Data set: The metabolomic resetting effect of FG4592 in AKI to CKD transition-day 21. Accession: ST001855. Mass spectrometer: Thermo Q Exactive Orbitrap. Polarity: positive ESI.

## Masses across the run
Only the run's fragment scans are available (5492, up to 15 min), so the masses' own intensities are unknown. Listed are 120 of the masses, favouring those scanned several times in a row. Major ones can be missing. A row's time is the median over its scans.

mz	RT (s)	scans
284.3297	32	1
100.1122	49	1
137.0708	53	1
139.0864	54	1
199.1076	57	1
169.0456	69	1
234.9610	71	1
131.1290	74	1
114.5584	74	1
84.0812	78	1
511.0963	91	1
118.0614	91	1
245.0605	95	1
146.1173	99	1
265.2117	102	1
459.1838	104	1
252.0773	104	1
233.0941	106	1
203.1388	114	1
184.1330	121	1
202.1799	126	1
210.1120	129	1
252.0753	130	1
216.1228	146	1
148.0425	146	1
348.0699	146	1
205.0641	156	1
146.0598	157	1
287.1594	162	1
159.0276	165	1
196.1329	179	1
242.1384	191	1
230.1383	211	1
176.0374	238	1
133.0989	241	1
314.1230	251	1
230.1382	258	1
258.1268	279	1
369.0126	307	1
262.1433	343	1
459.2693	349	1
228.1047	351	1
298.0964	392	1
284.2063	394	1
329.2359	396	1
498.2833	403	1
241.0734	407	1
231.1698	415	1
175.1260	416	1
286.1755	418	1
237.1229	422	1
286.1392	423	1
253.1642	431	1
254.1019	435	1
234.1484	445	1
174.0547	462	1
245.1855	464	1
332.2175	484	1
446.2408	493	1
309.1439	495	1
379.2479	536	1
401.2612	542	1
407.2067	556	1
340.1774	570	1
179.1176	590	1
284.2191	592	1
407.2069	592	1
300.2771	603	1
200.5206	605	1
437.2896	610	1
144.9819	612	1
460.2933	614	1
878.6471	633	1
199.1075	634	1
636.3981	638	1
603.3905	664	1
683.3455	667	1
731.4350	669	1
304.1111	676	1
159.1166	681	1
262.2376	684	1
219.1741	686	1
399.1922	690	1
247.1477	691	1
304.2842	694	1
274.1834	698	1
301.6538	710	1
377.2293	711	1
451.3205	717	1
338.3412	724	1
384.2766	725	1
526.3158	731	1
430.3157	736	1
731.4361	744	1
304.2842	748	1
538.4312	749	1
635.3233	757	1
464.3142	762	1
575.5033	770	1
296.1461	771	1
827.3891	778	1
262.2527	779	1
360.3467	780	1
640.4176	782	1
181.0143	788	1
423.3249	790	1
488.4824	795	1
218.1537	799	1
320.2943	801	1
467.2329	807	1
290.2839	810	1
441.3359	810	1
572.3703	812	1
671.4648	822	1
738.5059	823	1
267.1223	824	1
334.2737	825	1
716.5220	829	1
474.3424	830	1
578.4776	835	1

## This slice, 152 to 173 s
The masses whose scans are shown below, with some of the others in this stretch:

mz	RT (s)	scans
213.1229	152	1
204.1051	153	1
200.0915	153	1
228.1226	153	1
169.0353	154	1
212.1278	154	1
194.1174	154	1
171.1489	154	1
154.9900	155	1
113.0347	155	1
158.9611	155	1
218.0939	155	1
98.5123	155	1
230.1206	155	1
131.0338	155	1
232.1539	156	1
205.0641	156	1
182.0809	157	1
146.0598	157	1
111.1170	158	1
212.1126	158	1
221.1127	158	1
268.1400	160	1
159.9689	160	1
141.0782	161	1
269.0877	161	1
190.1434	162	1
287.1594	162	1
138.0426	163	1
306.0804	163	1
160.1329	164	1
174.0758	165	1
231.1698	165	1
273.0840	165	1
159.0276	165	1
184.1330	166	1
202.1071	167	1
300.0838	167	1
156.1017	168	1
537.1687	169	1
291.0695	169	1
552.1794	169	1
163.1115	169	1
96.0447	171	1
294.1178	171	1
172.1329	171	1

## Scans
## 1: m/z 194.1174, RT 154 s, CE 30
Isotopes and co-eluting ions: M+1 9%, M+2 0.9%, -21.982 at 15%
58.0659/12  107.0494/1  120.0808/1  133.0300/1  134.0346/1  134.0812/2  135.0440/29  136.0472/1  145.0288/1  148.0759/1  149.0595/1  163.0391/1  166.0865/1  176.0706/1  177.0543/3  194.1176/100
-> Tentatively (4-carboxyphenyl)methyl-trimethylazanium, C[N+](C)(C)Cc1ccc(C(=O)O)cc1 or a related isomer (C11H16NO2, [M]+).
Candidates for C11H16NO2 [M]+, with the chance of each: (4-carboxyphenyl)methyl-trimethylazanium, C[N+](C)(C)Cc1ccc(C(=O)O)cc1, p=0.34; (3-carboxyphenyl)methyl-trimethylazanium, C[N+](C)(C)Cc1cccc(C(=O)O)c1, p=0.06; other, p=0.60
Assigned peaks: 194.1176 = C11H16NO2+ (precursor); 135.0440 = C8H7O2+ (C3H9N lost); 58.0659 = C3H8N+

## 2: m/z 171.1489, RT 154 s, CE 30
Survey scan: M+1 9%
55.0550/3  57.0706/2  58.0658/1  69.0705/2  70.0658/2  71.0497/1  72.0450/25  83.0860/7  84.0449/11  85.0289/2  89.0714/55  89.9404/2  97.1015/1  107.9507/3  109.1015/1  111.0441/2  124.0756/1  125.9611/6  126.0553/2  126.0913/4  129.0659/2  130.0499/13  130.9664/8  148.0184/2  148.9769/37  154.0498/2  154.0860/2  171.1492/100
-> Best ion formula, uncertain: C9H19N2O+.
Candidates for C9H18N2O [M+H]+, with the chance of each: 3-Cyclohexyl-1,1-dimethylurea, CN(C)C(=O)NC1CCCCC1, p=0.39; other, p=0.61
Assigned peaks: 171.1492 = C9H19N2O+ (precursor); 126.0913 = C7H12NO+ (C2H7N lost); 89.0714 = C3H9N2O+ (C6H10 lost); 84.0449 = C4H6NO+ (C5H13N lost); 83.0860 = C6H11+ (C3H8N2O lost); 72.0450 = C3H6NO+ (C6H13N lost); 55.0550 = C4H7+

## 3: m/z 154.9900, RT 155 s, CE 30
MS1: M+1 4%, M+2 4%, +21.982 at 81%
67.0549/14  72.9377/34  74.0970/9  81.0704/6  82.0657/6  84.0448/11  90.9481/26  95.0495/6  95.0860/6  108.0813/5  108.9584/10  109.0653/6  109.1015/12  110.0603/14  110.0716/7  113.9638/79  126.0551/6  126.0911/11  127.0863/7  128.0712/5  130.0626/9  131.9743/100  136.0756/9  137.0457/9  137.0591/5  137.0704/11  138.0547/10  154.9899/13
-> Probably not a sample metabolite as such: iron adduct ion, FeC4H7N2O+. This scan alone may not settle the call.

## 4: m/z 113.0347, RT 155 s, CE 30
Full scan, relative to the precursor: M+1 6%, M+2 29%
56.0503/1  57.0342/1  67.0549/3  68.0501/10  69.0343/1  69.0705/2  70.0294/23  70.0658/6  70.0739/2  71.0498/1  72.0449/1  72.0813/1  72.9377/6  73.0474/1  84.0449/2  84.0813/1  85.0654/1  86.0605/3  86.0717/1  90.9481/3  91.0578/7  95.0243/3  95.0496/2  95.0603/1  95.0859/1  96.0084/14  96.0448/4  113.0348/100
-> [M+H]+ of C4H4N2O2; best candidate, uncertain: Uracil, O=c1cc[nH]c(=O)[nH]1.

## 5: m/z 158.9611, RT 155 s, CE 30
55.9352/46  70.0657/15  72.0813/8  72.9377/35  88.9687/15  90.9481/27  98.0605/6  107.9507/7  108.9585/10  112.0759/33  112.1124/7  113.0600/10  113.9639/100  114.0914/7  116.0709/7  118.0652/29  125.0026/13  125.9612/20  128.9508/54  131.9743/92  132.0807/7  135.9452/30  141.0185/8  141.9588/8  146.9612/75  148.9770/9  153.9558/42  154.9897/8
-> Reads as inorganic or metal-containing ion.

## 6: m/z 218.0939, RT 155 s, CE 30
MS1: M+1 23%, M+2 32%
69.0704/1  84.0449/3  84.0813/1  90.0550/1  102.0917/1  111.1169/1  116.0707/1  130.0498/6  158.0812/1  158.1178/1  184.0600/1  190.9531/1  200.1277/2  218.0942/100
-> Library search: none. No confident formula. Fragments with one fitting formula: 158.1178 C8H16NO2+, 116.0707 C5H10NO2+, 111.1169 C8H15+, 102.0917 C5H12NO+, 90.0550 C3H8NO2+, 84.0813 C5H10N+, 84.0449 C4H6NO+, 69.0704 C5H9+. Possible markers: 84.0813 (lysine or pipecolate immonium), 84.0449 (glutamate or glutamine fragment).

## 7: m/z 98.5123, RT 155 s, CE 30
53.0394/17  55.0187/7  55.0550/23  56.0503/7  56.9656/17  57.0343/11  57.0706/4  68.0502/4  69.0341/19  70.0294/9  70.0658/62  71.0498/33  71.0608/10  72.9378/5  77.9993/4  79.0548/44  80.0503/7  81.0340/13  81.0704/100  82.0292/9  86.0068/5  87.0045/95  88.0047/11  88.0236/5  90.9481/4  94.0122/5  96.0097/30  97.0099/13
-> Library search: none. No confident formula. The spectrum may be mixed.

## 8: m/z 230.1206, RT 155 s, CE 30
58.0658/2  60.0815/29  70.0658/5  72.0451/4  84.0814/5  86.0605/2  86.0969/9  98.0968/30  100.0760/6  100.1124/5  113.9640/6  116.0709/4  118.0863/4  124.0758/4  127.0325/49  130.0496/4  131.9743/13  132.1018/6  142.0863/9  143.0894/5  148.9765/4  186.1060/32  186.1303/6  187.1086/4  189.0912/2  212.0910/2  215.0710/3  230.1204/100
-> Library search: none. No confident formula. Fragments with one fitting formula: 142.0863 C7H12NO2+, 124.0758 C7H10NO+, 118.0863 C5H12NO2+, 116.0709 C5H10NO2+, 100.1124 C6H14N+, 100.0760 C5H10NO+, 98.0968 C6H12N+, 86.0969 C5H12N+, 84.0814 C5H10N+, 72.0451 C3H6NO+, 70.0658 C4H8N+, 60.0815 C3H10N+. Possible markers: 86.0969 (leucine or isoleucine immonium). The spectrum may be mixed.

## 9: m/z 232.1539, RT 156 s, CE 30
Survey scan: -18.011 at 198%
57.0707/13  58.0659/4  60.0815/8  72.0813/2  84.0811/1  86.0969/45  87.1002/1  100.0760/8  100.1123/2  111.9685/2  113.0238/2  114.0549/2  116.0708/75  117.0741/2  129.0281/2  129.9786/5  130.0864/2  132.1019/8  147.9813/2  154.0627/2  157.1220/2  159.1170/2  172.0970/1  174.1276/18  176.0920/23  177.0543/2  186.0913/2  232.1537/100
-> Ion formula C11H22NO4+; adduct and structure open. Likely class: Carboxylic acids and derivatives.
Assigned peaks: 232.1537 = C11H22NO4+ (precursor); 176.0920 = C7H14NO4+ (C4H8 lost); 132.1019 = C6H14NO2+; 116.0708 = C5H10NO2+; 100.0760 = C5H10NO+; 86.0969 = C5H12N+; 60.0815 = C3H10N+; 58.0659 = C3H8N+; 57.0707 = C4H9+

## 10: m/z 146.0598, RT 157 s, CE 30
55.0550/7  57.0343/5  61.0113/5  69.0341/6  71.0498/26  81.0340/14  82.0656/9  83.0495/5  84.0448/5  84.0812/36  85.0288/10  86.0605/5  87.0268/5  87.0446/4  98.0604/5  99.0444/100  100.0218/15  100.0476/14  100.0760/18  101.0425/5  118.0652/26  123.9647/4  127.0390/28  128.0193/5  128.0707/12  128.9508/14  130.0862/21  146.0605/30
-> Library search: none. No confident formula. Fragments with one fitting formula: 118.0652 C8H8N+, 98.0604 C5H8NO+, 84.0812 C5H10N+, 82.0656 C5H8N+, 81.0340 C5H5O+, 71.0498 C4H7O+, 69.0341 C4H5O+. Possible markers: 84.0812 (lysine or pipecolate immonium). The spectrum may be mixed.

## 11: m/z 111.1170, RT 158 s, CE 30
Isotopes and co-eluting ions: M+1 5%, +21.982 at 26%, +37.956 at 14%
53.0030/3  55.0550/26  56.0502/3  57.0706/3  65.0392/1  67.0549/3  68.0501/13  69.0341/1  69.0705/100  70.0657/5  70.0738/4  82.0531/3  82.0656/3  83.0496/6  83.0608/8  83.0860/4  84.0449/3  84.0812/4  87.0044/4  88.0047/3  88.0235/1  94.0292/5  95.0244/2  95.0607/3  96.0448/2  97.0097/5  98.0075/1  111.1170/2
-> Ion formula C8H15+; adduct and structure open. This scan alone may not settle the call.
Assigned peaks: 111.1170 = C8H15+ (precursor); 69.0705 = C5H9+ (C3H6 lost); 55.0550 = C4H7+ (C4H8 lost)

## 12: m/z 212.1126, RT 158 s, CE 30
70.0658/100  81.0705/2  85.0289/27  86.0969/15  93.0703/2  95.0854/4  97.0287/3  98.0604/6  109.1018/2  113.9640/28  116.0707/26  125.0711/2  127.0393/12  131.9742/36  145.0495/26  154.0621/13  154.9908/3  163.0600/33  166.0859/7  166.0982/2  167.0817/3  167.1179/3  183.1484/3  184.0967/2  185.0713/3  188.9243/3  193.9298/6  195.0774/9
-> Best ion formula, uncertain: C7H18NO6+.
Assigned peaks: 163.0600 = C6H11O5+; 145.0495 = C6H9O4+; 127.0393 = C6H7O3+; 116.0707 = C5H10NO2+; 98.0604 = C5H8NO+; 86.0969 = C5H12N+; 85.0289 = C4H5O2+; 70.0658 = C4H8N+

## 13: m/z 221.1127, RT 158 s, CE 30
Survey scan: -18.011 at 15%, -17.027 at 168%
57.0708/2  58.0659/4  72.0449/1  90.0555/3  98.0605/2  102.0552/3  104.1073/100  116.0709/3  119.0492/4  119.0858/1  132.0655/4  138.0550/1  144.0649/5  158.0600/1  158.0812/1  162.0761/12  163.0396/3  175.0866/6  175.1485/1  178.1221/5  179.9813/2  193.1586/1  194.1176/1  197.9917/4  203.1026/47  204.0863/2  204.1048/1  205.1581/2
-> Likely formula C8H16N2O5 ([M+H]+, ion C8H17N2O5+).
Candidates for C8H16N2O5 [M+H]+, with the chance of each: 5-amino-2-(2,3-dihydroxypropylamino)-5-oxopentanoic acid, NC(=O)CCC(NCC(O)CO)C(=O)O, p=0.08; CC(NC(CCC(N)=O)C(=O)O)C(O)O, p=0.06; other, p=0.86
Assigned peaks: 203.1026 = C8H15N2O4+ (H2O lost); 162.0761 = C6H12NO4+ (C2H5NO lost); 144.0649 = C6H10NO3+ (C2H7NO2 lost); 104.1073 = C5H14NO+; 58.0659 = C3H8N+

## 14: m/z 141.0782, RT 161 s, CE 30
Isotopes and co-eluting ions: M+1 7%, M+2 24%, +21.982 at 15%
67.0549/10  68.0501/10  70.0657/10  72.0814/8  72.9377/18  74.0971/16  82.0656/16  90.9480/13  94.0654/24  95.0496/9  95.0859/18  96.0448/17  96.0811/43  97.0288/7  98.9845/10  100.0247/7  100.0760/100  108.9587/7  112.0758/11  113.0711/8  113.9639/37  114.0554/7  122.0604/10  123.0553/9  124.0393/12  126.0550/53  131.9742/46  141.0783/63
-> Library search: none. No confident formula. Fragments with one fitting formula: 126.0550 C6H8NO2+, 114.0554 C5H8NO2+, 113.0711 C5H9N2O+, 112.0758 C6H10NO+, 100.0760 C5H10NO+, 97.0288 C5H5O2+, 96.0811 C6H10N+, 96.0448 C5H6NO+, 95.0859 C7H11+, 95.0496 C6H7O+, 94.0654 C6H8N+, 82.0656 C5H8N+, 74.0971 C4H12N+, 72.0814 C4H10N+, 70.0657 C4H8N+, 68.0501 C4H6N+, 67.0549 C5H7+.

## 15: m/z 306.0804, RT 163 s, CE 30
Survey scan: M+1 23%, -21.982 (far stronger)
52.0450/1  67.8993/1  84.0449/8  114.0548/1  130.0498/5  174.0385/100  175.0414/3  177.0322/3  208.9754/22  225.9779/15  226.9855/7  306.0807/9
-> Likely formula C10H13N5O5 ([M+Na]+, ion C10H13N5NaO5+). This ion alone may not settle the call.
Assigned peaks: 306.0807 = C10H13N5NaO5+ (precursor); 174.0385 = C5H5N5NaO+; 130.0498 = C5H8NO3+; 84.0449 = C4H6NO+

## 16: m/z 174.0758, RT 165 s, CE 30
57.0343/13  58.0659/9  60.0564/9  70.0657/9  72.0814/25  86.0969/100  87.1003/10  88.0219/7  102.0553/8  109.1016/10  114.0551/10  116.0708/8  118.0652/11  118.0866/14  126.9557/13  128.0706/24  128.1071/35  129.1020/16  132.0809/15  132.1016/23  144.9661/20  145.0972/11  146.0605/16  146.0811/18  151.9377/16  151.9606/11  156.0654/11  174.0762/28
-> Ion formula C7H12NO4+; adduct and structure open.
Assigned peaks: 174.0762 = C7H12NO4+ (precursor); 156.0654 = C7H10NO3+ (H2O lost); 146.0811 = C6H12NO3+ (CO lost); 128.0706 = C6H10NO2+ (CH2O2 lost); 118.0866 = C5H12NO2+ (C2O2 lost); 116.0708 = C5H10NO2+ (C2H2O2 lost); 114.0551 = C5H8NO2+ (C2H4O2 lost); 102.0553 = C4H8NO2+ (C3H4O2 lost); 86.0969 = C5H12N+ (C2O4 lost); 72.0814 = C4H10N+; 70.0657 = C4H8N+; 58.0659 = C3H8N+; 57.0343 = C3H5O+

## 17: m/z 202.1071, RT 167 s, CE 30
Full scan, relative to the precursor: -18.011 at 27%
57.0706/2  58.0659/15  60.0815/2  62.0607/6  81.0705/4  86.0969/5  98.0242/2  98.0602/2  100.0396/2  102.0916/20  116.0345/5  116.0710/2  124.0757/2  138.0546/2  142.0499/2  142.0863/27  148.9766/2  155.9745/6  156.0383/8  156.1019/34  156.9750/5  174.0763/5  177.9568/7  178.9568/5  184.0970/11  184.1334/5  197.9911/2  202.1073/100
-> Ion formula C9H16NO4+; adduct and structure open.
Assigned peaks: 202.1073 = C9H16NO4+ (precursor); 184.0970 = C9H14NO3+ (H2O lost); 174.0763 = C7H12NO4+ (C2H4 lost); 156.1019 = C8H14NO2+ (CH2O2 lost); 142.0863 = C7H12NO2+ (C2H4O2 lost); 142.0499 = C6H8NO3+ (C3H8O lost); 138.0546 = C7H8NO2+; 124.0757 = C7H10NO+ (C2H6O3 lost); 116.0710 = C5H10NO2+ (C4H6O2 lost); 116.0345 = C4H6NO3+ (C5H10O lost); 102.0916 = C5H12NO+; 100.0396 = C4H6NO2+; 98.0602 = C5H8NO+; 98.0242 = C4H4NO2+; 86.0969 = C5H12N+; 81.0705 = C6H9+; 62.0607 = C2H8NO+; 60.0815 = C3H10N+; 58.0659 = C3H8N+; 57.0706 = C4H9+

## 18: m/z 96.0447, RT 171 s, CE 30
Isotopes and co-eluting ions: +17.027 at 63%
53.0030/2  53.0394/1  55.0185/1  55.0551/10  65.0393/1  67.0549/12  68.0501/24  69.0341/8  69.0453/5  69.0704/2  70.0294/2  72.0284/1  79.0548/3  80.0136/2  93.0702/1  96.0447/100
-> Best ion formula, uncertain: C5H6NO+.
Assigned peaks: 96.0447 = C5H6NO+ (precursor); 80.0136 = C4H2NO+ (CH4 lost); 70.0294 = C3H4NO+ (C2H2 lost); 69.0341 = C4H5O+ (HCN lost); 68.0501 = C4H6N+ (CO lost); 53.0030 = C3HO+ (C2H5N lost)

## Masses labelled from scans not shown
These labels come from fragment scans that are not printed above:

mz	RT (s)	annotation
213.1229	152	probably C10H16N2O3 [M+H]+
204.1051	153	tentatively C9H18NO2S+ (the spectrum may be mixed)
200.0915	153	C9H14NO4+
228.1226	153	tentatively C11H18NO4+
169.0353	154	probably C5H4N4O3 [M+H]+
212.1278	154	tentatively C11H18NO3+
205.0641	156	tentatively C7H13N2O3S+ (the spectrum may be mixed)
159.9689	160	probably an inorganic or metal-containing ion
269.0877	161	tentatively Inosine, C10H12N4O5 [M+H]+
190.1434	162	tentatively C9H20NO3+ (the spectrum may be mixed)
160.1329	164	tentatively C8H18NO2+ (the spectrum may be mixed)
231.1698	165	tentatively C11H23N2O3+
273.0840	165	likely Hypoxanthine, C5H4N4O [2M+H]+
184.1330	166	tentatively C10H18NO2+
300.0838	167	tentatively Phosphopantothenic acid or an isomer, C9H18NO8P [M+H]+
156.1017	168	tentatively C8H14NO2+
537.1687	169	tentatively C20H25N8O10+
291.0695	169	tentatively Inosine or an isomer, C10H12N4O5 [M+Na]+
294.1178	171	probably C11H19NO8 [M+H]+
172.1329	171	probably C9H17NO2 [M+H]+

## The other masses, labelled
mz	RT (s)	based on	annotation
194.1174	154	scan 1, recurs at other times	tentatively (4-carboxyphenyl)methyl-trimethylazanium or an isomer, C11H16NO2 [M]+, usually a lab contaminant (perhaps background, or a peak's tail)
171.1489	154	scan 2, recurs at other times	tentatively C9H19N2O+ (perhaps background, or a peak's tail)
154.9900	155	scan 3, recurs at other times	probably an iron adduct ion (perhaps background, or a peak's tail)
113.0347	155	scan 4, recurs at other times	tentatively Uracil, C4H4N2O2 [M+H]+ (perhaps background, or a peak's tail)
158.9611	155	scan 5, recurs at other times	probably an inorganic or metal-containing ion (perhaps background, or a peak's tail)
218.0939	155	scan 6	not assigned
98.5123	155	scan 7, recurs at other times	not assigned (perhaps background, or a peak's tail)
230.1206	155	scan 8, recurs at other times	not assigned (perhaps background, or a peak's tail)
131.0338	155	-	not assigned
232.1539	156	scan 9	C11H22NO4+
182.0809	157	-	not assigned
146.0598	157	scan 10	not assigned
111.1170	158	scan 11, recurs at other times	probably C8H15+ (perhaps background, or a peak's tail)
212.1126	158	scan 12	tentatively C7H18NO6+
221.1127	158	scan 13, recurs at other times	probably C8H16N2O5 [M+H]+ (perhaps background, or a peak's tail)
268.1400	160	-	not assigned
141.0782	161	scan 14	not assigned
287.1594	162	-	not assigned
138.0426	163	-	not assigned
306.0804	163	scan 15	probably C10H13N5O5 [M+Na]+
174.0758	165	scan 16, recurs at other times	C7H12NO4+ (perhaps background, or a peak's tail)
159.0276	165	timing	probably [M+Na]+ of the molecule that gives 273.0840 (likely Hypoxanthine)
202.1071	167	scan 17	C9H16NO4+
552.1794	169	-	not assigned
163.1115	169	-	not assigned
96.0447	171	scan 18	tentatively C5H6NO+

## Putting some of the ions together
- At 165 s, 2 masses probably come from one molecule, likely Hypoxanthine (C5H4N4O): 273.0840 [2M+H]+ and 159.0276 [M+Na]+.